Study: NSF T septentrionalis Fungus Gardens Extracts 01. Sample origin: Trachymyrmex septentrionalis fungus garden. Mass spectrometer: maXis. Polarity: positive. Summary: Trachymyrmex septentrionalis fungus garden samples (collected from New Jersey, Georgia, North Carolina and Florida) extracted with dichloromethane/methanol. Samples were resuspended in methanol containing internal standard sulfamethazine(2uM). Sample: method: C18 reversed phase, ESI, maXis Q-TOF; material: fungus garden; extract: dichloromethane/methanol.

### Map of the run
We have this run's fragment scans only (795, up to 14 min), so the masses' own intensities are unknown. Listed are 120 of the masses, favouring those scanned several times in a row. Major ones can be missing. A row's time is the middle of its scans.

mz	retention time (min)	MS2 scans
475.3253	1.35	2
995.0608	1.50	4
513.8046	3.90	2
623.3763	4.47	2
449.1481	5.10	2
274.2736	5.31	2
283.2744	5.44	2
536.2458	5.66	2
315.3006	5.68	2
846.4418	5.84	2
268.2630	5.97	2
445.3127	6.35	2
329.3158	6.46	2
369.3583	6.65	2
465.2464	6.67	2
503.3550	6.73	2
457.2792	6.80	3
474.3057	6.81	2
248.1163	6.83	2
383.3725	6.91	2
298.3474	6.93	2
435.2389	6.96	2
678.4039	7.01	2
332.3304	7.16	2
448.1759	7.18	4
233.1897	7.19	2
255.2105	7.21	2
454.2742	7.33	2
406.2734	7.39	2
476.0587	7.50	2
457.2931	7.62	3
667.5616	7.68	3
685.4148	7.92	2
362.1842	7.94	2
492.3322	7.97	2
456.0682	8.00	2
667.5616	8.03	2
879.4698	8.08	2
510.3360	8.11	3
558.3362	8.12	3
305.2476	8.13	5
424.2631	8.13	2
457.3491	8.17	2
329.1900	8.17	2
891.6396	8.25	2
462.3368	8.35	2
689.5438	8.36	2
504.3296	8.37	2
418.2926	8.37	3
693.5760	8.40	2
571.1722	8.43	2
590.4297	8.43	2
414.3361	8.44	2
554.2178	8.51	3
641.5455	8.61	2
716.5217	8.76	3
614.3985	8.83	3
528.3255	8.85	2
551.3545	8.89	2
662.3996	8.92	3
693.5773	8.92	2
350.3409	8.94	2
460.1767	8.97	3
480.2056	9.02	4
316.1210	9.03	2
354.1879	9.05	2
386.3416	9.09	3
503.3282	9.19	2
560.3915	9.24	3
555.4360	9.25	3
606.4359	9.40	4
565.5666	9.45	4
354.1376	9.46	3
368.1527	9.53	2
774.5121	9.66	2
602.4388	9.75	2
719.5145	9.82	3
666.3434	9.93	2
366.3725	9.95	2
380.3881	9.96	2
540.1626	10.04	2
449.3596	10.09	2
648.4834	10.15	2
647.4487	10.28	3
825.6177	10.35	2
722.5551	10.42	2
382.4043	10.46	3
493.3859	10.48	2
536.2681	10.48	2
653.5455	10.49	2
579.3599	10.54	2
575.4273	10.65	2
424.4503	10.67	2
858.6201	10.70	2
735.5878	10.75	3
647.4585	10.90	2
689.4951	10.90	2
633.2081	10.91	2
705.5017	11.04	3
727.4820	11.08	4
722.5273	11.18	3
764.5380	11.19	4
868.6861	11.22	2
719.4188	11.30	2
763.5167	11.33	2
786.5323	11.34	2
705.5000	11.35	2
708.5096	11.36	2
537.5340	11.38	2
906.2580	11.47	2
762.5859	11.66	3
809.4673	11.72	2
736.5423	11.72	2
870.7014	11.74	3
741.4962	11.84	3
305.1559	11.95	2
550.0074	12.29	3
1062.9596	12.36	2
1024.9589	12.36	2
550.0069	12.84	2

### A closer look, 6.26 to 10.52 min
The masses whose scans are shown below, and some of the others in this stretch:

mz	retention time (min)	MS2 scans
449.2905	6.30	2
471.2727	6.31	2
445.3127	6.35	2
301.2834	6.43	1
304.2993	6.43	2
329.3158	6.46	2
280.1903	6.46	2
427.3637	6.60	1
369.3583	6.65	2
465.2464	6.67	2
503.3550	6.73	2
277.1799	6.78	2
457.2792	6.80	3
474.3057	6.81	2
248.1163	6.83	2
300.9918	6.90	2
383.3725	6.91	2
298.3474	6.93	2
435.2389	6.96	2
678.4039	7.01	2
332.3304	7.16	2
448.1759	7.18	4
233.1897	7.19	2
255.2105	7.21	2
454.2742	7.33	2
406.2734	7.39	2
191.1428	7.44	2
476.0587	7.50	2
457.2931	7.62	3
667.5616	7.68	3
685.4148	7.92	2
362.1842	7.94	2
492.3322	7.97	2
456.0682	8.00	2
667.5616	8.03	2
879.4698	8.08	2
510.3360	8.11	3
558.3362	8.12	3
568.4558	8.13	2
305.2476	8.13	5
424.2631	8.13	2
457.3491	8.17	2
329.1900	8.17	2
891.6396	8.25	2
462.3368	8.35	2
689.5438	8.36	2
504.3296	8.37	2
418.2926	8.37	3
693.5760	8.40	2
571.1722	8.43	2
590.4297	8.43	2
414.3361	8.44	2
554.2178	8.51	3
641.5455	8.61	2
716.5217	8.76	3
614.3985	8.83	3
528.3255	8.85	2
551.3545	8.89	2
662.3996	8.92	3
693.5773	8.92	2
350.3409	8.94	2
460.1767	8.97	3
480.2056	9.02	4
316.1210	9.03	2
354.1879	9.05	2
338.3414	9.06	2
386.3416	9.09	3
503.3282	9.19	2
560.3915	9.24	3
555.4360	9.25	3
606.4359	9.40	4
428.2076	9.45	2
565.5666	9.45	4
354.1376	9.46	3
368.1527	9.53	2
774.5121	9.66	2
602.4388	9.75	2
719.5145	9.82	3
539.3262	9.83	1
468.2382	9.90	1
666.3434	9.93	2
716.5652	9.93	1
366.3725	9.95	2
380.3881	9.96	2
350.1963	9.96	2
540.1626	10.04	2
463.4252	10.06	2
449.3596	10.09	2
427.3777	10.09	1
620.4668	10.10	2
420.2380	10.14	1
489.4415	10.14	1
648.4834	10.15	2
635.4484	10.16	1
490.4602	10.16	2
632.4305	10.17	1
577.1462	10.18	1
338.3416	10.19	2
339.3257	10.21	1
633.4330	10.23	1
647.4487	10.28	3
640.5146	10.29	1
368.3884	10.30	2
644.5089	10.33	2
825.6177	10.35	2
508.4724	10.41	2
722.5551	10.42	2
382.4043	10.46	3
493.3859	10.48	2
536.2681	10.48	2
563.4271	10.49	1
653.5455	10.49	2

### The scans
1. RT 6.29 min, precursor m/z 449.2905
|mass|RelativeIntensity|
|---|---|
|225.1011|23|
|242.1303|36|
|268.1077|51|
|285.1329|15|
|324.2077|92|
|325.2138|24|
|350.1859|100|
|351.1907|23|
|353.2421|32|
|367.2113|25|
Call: Tentatively O=C(Nc1ccc(Cc2ccc(NC(=O)NC3CCCCC3)cc2)cc1)NC1CCCCC1 (C27H36N4O2, [M+H]+).
Peaks:
  225.1011 C14H13N2O+
  242.1303 C16H18O2+•
  268.1077 C15H14N3O2+
  324.2077 C20H26N3O+
  350.1859 C21H24N3O2+
  367.2113 C21H27N4O2+
Ranked candidates for C27H36N4O2 [M+H]+:
  O=C(Nc1ccc(Cc2ccc(NC(=O)NC3CCCCC3)cc2)cc1)NC1CCCCC1: 56%
  none of these: 44%

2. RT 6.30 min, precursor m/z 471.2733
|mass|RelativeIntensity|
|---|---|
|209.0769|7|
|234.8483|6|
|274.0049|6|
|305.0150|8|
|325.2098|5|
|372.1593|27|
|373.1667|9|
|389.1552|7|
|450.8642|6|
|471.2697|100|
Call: Appears at about the same time as scan 1, and together they fit one molecule, C27H36N4O2, as [M+H]+ there and [M+Na]+ here. Without that clue: Tentative composition C26H40NaO6+. A better scan would help confirm this.

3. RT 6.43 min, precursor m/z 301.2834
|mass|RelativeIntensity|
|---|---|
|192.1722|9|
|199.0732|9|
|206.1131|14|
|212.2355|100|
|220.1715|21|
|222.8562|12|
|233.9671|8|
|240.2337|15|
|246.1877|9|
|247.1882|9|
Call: Tentative composition C17H37N2O2+. A better scan would help confirm this.

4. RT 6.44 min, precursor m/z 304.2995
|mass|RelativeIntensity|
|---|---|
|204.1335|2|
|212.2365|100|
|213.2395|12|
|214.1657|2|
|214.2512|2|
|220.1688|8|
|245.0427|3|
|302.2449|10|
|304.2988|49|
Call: The ion is C21H38N+. A better scan would help confirm this.
Peaks:
  212.2365 C14H30N+
  304.2988 C21H38N+ precursor

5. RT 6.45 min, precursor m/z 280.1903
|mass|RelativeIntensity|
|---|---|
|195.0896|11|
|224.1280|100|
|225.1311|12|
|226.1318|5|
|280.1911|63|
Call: C16H26NO3+; most likely C16H25NO3 as [M+H]+. No structure assigned. A better scan would help confirm this.
Peaks:
  195.0896 C10H13NO3+•
  224.1280 C12H18NO3+
  280.1911 C16H26NO3+ precursor

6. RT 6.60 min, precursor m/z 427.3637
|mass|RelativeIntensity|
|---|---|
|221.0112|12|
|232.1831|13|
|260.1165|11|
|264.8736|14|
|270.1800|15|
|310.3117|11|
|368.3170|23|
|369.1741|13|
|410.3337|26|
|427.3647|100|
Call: Tentative composition C23H47N4O3+.

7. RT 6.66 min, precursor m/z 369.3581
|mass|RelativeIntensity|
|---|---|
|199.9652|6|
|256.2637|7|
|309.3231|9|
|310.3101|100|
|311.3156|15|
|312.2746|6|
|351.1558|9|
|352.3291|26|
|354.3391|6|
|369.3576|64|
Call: Tentative formulas, best first: C21H45N4O+ 0.71. If right, neutral C21H44N4O, [M+H]+. If C21H45N4O+: peaks explained: 310.3101 C20H40NO+, 256.2637 C16H34NO+. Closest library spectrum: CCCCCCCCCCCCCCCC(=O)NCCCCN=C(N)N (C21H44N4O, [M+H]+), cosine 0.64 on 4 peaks; too weak to name it.

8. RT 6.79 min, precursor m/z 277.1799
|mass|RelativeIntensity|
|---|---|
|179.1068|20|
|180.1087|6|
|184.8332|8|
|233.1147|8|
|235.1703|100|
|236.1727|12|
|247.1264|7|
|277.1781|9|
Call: The ion is C17H25O3+. A better scan would help confirm this.

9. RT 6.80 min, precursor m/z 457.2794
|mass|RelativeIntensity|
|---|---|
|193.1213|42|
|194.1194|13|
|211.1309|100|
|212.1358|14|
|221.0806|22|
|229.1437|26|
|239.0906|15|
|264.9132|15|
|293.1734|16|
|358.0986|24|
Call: The ion is C24H41O8+.

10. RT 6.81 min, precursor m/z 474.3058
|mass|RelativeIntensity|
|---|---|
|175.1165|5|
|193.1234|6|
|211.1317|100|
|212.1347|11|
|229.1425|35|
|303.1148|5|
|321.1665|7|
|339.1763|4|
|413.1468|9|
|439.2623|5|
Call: The ion is C24H44NO8+. A better scan would help confirm this.
Peaks:
  211.1317 C12H19O3+
  229.1425 C12H21O4+

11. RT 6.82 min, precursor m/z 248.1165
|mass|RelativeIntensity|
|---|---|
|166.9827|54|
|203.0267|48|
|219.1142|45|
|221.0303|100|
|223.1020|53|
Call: Tentative composition C10H19ClN3O2+. A better scan would help confirm this. Much of the strong signal is not assigned to this ion.

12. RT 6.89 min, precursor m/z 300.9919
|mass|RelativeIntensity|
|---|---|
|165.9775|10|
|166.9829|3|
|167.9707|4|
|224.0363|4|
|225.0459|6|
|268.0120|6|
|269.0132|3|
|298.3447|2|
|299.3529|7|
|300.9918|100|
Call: C14H9N2S3+; most likely C14H8N2S3 as [M+H]+. No structure assigned.

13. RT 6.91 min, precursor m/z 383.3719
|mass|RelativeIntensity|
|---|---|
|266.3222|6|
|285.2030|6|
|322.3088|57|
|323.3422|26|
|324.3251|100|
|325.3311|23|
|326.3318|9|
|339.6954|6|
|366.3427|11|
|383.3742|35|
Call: C22H47N4O+; most likely C22H46N4O as [M+H]+. No structure assigned. A better scan would help confirm this.
Peaks:
  323.3422 C21H43N2+
  324.3251 C21H42NO+
  383.3742 C22H47N4O+ precursor
Ranked candidates for C22H46N4O [M+H]+:
  CCCCCCCCCCCCCCCCC(=O)NCCCCNC(=N)N (in silico): 17%
  none of these: 83%

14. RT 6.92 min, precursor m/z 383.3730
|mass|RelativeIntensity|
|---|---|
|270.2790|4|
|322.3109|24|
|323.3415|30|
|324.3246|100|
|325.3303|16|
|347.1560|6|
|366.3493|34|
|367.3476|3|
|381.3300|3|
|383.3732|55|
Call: C22H47N4O+; most likely C22H46N4O as [M+H]+. No structure assigned.
Peaks:
  322.3109 C21H40NO+
  323.3415 C21H43N2+
  366.3493 C22H44N3O+
  383.3732 C22H47N4O+ precursor
Ranked candidates for C22H46N4O [M+H]+:
  CCCCCCCCCCCCCCCCC(=O)NCCCCNC(=N)N (in silico): 19%
  none of these: 81%

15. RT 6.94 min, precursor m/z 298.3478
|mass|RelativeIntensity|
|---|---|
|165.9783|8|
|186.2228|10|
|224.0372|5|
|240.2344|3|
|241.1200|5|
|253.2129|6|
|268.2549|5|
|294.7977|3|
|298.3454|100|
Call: Tentative composition C20H44N+. A better scan would help confirm this.

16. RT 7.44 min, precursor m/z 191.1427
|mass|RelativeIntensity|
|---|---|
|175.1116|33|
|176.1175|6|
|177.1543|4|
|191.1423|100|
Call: The ion is C13H19O+.
Peaks:
  175.1116 C12H15O+
  191.1423 C13H19O+ precursor

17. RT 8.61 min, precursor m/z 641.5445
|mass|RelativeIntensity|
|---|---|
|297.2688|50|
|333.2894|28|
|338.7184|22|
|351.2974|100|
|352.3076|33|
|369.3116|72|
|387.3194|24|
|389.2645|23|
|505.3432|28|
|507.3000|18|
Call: Tentative composition C37H73N2O6+. A better scan would help confirm this.

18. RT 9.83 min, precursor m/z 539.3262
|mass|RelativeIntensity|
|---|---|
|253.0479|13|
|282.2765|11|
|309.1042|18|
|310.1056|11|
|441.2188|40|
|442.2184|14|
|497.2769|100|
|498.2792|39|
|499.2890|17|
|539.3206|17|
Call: The ion is C31H49NaO4P+. Another ion of the same compound would help confirm this.

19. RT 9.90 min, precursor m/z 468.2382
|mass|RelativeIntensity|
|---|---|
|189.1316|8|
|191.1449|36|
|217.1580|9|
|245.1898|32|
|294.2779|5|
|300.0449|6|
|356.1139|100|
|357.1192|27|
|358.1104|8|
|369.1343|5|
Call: Tentative composition C27H34NO6+. A better scan would help confirm this.
Peaks:
  217.1580 C15H21O+
  245.1898 C17H25O+
  356.1139 C19H18NO6+
  369.1343 C21H21O6+

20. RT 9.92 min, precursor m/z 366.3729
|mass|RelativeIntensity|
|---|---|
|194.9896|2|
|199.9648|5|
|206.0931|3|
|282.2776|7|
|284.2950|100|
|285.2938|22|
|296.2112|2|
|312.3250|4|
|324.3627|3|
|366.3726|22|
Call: C24H48NO+; most likely C24H47NO as [M+H]+. No structure assigned. A better scan would help confirm this.
Peaks:
  282.2776 C18H36NO+
  284.2950 C18H38NO+
  312.3250 C20H42NO+
  366.3726 C24H48NO+ precursor
Ranked candidates for C24H47NO [M+H]+:
  N-cyclohexyloctadecanamide, CCCCCCCCCCCCCCCCCC(=O)NC1CCCCC1: 23%
  none of these: 77%

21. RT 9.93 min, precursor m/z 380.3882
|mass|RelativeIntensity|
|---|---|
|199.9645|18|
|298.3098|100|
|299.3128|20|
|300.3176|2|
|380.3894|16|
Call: C25H50NO+; most likely C25H49NO as [M+H]+. No structure assigned.
Peaks:
  298.3098 C19H40NO+
  380.3894 C25H50NO+ precursor

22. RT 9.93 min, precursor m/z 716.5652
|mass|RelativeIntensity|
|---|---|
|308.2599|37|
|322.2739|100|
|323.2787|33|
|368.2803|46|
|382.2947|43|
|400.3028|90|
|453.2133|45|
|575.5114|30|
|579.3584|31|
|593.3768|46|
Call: The ion is C40H78NO9+. A better scan would help confirm this.

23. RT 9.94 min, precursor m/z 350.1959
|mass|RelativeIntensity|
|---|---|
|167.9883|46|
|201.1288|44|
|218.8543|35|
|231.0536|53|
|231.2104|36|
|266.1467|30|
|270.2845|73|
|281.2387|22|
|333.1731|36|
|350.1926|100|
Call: Tentative composition C20H32NS2+. A better scan would help confirm this.

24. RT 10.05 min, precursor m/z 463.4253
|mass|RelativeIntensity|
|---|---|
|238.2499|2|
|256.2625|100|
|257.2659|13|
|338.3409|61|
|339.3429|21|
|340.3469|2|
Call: Tentative formulas, best first: C29H55N2O2+ 0.50. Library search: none.

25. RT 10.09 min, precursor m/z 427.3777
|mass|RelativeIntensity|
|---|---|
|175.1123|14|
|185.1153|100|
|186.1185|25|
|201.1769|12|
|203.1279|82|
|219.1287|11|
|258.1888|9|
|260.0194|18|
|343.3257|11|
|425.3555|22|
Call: C26H51O4+; most likely C26H50O4 as [M+H]+. No structure assigned. Much of the strong signal is not assigned to this ion.

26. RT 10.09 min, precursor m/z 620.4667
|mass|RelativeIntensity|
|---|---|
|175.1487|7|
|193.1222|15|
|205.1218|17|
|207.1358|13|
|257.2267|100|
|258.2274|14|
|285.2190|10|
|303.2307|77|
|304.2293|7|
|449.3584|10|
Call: Tentative composition C40H62NO4+. A better scan would help confirm this.
Peaks:
  175.1487 C13H19+
  193.1222 C12H17O2+
  205.1218 C13H17O2+
  257.2267 C19H29+
  303.2307 C20H31O2+

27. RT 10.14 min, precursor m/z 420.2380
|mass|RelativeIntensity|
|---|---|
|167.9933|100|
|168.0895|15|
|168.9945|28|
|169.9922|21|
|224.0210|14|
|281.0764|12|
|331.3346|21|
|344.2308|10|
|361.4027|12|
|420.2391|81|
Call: Tentative composition C24H38NOS2+. A better scan would help confirm this.

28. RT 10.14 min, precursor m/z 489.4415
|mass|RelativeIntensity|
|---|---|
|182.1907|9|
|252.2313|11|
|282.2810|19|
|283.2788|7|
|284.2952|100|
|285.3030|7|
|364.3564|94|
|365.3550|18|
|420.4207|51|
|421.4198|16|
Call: Tentative composition C31H57N2O2+. A better scan would help confirm this.
Peaks:
  182.1907 C12H24N+
  252.2313 C16H30NO+
  284.2952 C18H38NO+
  364.3564 C24H46NO+
  420.4207 C28H54NO+

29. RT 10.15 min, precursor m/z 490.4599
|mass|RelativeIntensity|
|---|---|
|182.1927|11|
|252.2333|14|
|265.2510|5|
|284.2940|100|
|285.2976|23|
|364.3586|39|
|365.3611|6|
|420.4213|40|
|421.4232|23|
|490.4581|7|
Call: Tentative composition C32H60NO2+. A better scan would help confirm this.
Peaks:
  284.2940 C18H38NO+
  364.3586 C24H46NO+
  420.4213 C28H54NO+
  490.4581 C32H60NO2+ precursor

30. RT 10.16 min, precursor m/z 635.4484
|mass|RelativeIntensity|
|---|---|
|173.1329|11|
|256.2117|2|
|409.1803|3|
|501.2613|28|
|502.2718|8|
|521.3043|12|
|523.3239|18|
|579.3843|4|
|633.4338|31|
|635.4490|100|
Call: Tentative composition C35H64NaO8+. Another ion of the same compound would help confirm this.

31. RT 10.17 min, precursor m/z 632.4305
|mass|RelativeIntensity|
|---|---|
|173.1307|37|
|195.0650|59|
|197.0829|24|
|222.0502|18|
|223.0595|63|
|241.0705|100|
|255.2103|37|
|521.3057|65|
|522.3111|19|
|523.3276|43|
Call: Tentative composition C40H58NO5+. A better scan would help confirm this.

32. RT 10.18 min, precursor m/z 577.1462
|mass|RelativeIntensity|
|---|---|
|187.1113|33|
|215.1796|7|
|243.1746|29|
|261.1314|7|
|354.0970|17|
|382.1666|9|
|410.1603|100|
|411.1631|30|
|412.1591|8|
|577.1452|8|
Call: Tentative formulas, best first: C24H30N2NaO11S+ 0.12. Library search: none.

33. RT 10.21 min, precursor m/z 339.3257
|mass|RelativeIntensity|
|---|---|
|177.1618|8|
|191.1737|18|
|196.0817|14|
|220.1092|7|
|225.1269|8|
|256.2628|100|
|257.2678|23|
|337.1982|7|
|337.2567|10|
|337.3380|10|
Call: Tentative composition C22H43O2+. A better scan would help confirm this. Much of the strong signal is not assigned to this ion.

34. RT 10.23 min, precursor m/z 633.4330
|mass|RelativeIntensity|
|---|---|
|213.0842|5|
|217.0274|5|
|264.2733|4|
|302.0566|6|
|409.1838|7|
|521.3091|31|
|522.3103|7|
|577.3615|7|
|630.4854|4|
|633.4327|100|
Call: C35H62NaO8+; most likely C35H62O8 as [M+Na]+. No structure assigned.

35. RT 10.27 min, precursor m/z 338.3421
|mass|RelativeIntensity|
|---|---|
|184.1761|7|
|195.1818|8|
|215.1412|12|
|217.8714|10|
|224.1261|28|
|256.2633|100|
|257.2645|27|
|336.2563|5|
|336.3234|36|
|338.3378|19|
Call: The ion is C22H44NO+. A better scan would help confirm this.

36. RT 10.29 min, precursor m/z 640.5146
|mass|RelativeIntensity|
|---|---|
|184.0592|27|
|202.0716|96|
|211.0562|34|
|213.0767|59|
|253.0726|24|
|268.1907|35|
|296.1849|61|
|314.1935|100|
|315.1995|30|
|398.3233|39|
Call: Tentative composition C37H70NO7+. A better scan would help confirm this.

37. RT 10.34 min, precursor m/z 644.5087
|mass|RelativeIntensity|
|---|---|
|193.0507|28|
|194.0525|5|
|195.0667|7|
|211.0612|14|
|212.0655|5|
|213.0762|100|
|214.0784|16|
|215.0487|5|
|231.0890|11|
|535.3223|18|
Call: Tentatively the lipid HexCer 30:1;O2 (C36H69NO8, [M+H]+). A better scan would help confirm this.
Peaks:
  213.0762 C10H13O5+
  231.0890 C13H13NO3+•

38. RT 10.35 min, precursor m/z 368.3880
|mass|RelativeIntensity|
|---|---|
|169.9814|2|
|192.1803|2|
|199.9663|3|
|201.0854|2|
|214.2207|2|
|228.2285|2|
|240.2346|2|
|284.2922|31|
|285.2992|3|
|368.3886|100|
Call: The ion is C24H50NO+. A better scan would help confirm this.

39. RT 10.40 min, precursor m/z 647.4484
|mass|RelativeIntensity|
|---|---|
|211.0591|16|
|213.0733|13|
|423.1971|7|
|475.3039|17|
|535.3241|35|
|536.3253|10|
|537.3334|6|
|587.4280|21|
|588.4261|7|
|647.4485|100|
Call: C36H64NaO8+; most likely C36H64O8 as [M+Na]+. No structure assigned.
Peaks:
  211.0591 C10H11O5+
  213.0733 C8H14NaO5+
  423.1971 C20H32NaO8+
  475.3039 C26H44NaO6+
  535.3241 C28H48NaO8+
  587.4280 C34H60NaO6+
  647.4485 C36H64NaO8+ precursor

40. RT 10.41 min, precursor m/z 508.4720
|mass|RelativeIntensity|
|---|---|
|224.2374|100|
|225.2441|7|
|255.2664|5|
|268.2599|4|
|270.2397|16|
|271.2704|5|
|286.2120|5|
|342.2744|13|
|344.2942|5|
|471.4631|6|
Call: Tentatively the lipid Cer 32:2;O2 (C32H61NO3, [M+H]+).
Peaks:
  224.2374 C15H30N+

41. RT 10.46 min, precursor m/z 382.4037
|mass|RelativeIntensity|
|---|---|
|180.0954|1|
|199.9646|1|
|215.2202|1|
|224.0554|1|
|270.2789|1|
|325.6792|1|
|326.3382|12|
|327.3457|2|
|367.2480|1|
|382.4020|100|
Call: The ion is C25H52NO+. A better scan would help confirm this.

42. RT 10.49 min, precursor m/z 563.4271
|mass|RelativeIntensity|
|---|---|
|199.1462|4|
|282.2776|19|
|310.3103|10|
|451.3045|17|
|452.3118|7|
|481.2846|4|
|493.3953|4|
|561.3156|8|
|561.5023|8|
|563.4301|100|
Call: Tentative composition C32H60NaO6+.

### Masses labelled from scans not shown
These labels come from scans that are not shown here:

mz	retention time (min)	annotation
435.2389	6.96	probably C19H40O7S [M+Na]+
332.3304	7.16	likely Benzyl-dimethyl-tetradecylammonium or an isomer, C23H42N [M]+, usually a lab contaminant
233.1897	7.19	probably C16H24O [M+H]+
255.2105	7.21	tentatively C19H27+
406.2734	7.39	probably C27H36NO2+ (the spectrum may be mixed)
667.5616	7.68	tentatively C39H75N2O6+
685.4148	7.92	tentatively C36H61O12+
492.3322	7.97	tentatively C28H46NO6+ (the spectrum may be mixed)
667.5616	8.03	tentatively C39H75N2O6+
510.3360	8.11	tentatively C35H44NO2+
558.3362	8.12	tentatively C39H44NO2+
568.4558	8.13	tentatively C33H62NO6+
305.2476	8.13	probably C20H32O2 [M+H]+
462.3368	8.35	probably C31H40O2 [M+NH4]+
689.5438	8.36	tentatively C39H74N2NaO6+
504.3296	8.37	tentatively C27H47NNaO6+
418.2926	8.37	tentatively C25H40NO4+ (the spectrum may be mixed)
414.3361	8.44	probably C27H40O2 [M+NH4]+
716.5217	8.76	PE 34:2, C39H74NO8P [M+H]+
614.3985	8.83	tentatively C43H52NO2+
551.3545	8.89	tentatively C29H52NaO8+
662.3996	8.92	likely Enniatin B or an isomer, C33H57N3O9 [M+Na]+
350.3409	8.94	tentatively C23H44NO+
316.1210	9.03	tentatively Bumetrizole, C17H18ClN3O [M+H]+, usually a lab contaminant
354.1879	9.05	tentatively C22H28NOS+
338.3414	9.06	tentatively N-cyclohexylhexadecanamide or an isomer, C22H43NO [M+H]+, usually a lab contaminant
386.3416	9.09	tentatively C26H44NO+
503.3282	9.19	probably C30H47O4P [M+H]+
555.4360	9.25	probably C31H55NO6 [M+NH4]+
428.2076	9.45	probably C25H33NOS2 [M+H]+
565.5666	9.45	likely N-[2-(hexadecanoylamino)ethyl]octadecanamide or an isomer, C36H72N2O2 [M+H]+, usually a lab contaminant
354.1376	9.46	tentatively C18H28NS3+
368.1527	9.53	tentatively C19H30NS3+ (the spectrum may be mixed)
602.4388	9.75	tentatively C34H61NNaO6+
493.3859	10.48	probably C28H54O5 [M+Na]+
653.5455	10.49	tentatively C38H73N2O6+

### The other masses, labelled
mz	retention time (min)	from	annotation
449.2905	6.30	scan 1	tentatively O=C(Nc1ccc(Cc2ccc(NC(=O)NC3CCCCC3)cc2)cc1)NC1CCCCC1, C27H36N4O2 [M+H]+, usually a lab contaminant
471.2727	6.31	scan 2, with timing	tentatively C26H40NaO6+, though it may just be [M+Na]+ of the molecule that gives 449.2905 (C27H36N4O2), usually a lab contaminant
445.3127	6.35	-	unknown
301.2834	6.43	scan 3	tentatively C17H37N2O2+
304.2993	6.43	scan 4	probably C21H38N+
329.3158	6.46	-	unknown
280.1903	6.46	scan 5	probably C16H25NO3 [M+H]+
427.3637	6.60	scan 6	tentatively C23H47N4O3+
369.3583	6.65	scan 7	unknown
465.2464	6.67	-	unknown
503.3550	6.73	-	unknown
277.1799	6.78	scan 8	probably C17H25O3+
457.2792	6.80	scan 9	probably C24H41O8+
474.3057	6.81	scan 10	probably C24H44NO8+
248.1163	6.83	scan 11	tentatively C10H19ClN3O2+ (the spectrum may be mixed)
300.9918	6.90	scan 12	probably C14H8N2S3 [M+H]+
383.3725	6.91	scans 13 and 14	probably C22H46N4O [M+H]+
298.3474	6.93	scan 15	tentatively C20H44N+
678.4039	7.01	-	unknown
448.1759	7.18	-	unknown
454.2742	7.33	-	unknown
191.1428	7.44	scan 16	C13H19O+
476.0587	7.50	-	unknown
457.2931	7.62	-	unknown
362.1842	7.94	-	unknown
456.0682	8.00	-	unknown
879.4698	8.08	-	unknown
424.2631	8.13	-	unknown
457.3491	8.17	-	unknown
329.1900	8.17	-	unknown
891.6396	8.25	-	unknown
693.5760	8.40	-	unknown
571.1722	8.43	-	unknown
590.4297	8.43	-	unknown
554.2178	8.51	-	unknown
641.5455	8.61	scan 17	tentatively C37H73N2O6+
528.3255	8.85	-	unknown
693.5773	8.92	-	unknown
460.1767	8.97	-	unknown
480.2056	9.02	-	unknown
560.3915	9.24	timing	probably [M+Na]+ of the molecule that gives 555.4360 (C31H55NO6)
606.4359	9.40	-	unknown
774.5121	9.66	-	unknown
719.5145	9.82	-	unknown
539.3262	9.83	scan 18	probably C31H49NaO4P+
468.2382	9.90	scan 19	tentatively C27H34NO6+
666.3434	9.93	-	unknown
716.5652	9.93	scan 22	probably C40H78NO9+
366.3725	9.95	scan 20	probably C24H47NO [M+H]+
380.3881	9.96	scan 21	probably C25H49NO [M+H]+
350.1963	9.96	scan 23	tentatively C20H32NS2+
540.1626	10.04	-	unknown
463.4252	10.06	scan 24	unknown
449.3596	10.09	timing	probably [M+Na]+ of the molecule that gives 427.3777 (C26H50O4)
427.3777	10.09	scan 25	probably C26H50O4 [M+H]+ (the spectrum may be mixed)
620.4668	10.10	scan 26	tentatively C40H62NO4+
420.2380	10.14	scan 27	tentatively C24H38NOS2+
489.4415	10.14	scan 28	tentatively C31H57N2O2+
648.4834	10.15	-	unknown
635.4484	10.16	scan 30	tentatively C35H64NaO8+
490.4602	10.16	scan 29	tentatively C32H60NO2+
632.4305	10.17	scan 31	tentatively C40H58NO5+
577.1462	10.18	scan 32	unknown
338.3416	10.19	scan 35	probably C22H44NO+
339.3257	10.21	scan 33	tentatively C22H43O2+ (the spectrum may be mixed)
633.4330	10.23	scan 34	probably C35H62O8 [M+Na]+
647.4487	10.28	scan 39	probably C36H64O8 [M+Na]+
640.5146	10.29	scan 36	tentatively C37H70NO7+
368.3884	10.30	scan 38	probably C24H50NO+
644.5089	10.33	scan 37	tentatively HexCer 30:1;O2, C36H69NO8 [M+H]+
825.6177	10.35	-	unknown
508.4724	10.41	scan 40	tentatively Cer 32:2;O2, C32H61NO3 [M+H]+
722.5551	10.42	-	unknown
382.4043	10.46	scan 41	probably C25H52NO+
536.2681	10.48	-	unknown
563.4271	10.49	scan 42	tentatively C32H60NaO6+

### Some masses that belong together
- At 9.25 min, 2 masses probably come from one molecule, C31H55NO6: 555.4360 [M+NH4]+ and 560.3915 [M+Na]+.
- At 10.09 min, 2 masses probably come from one molecule, C26H50O4: 427.3777 [M+H]+ and 449.3596 [M+Na]+.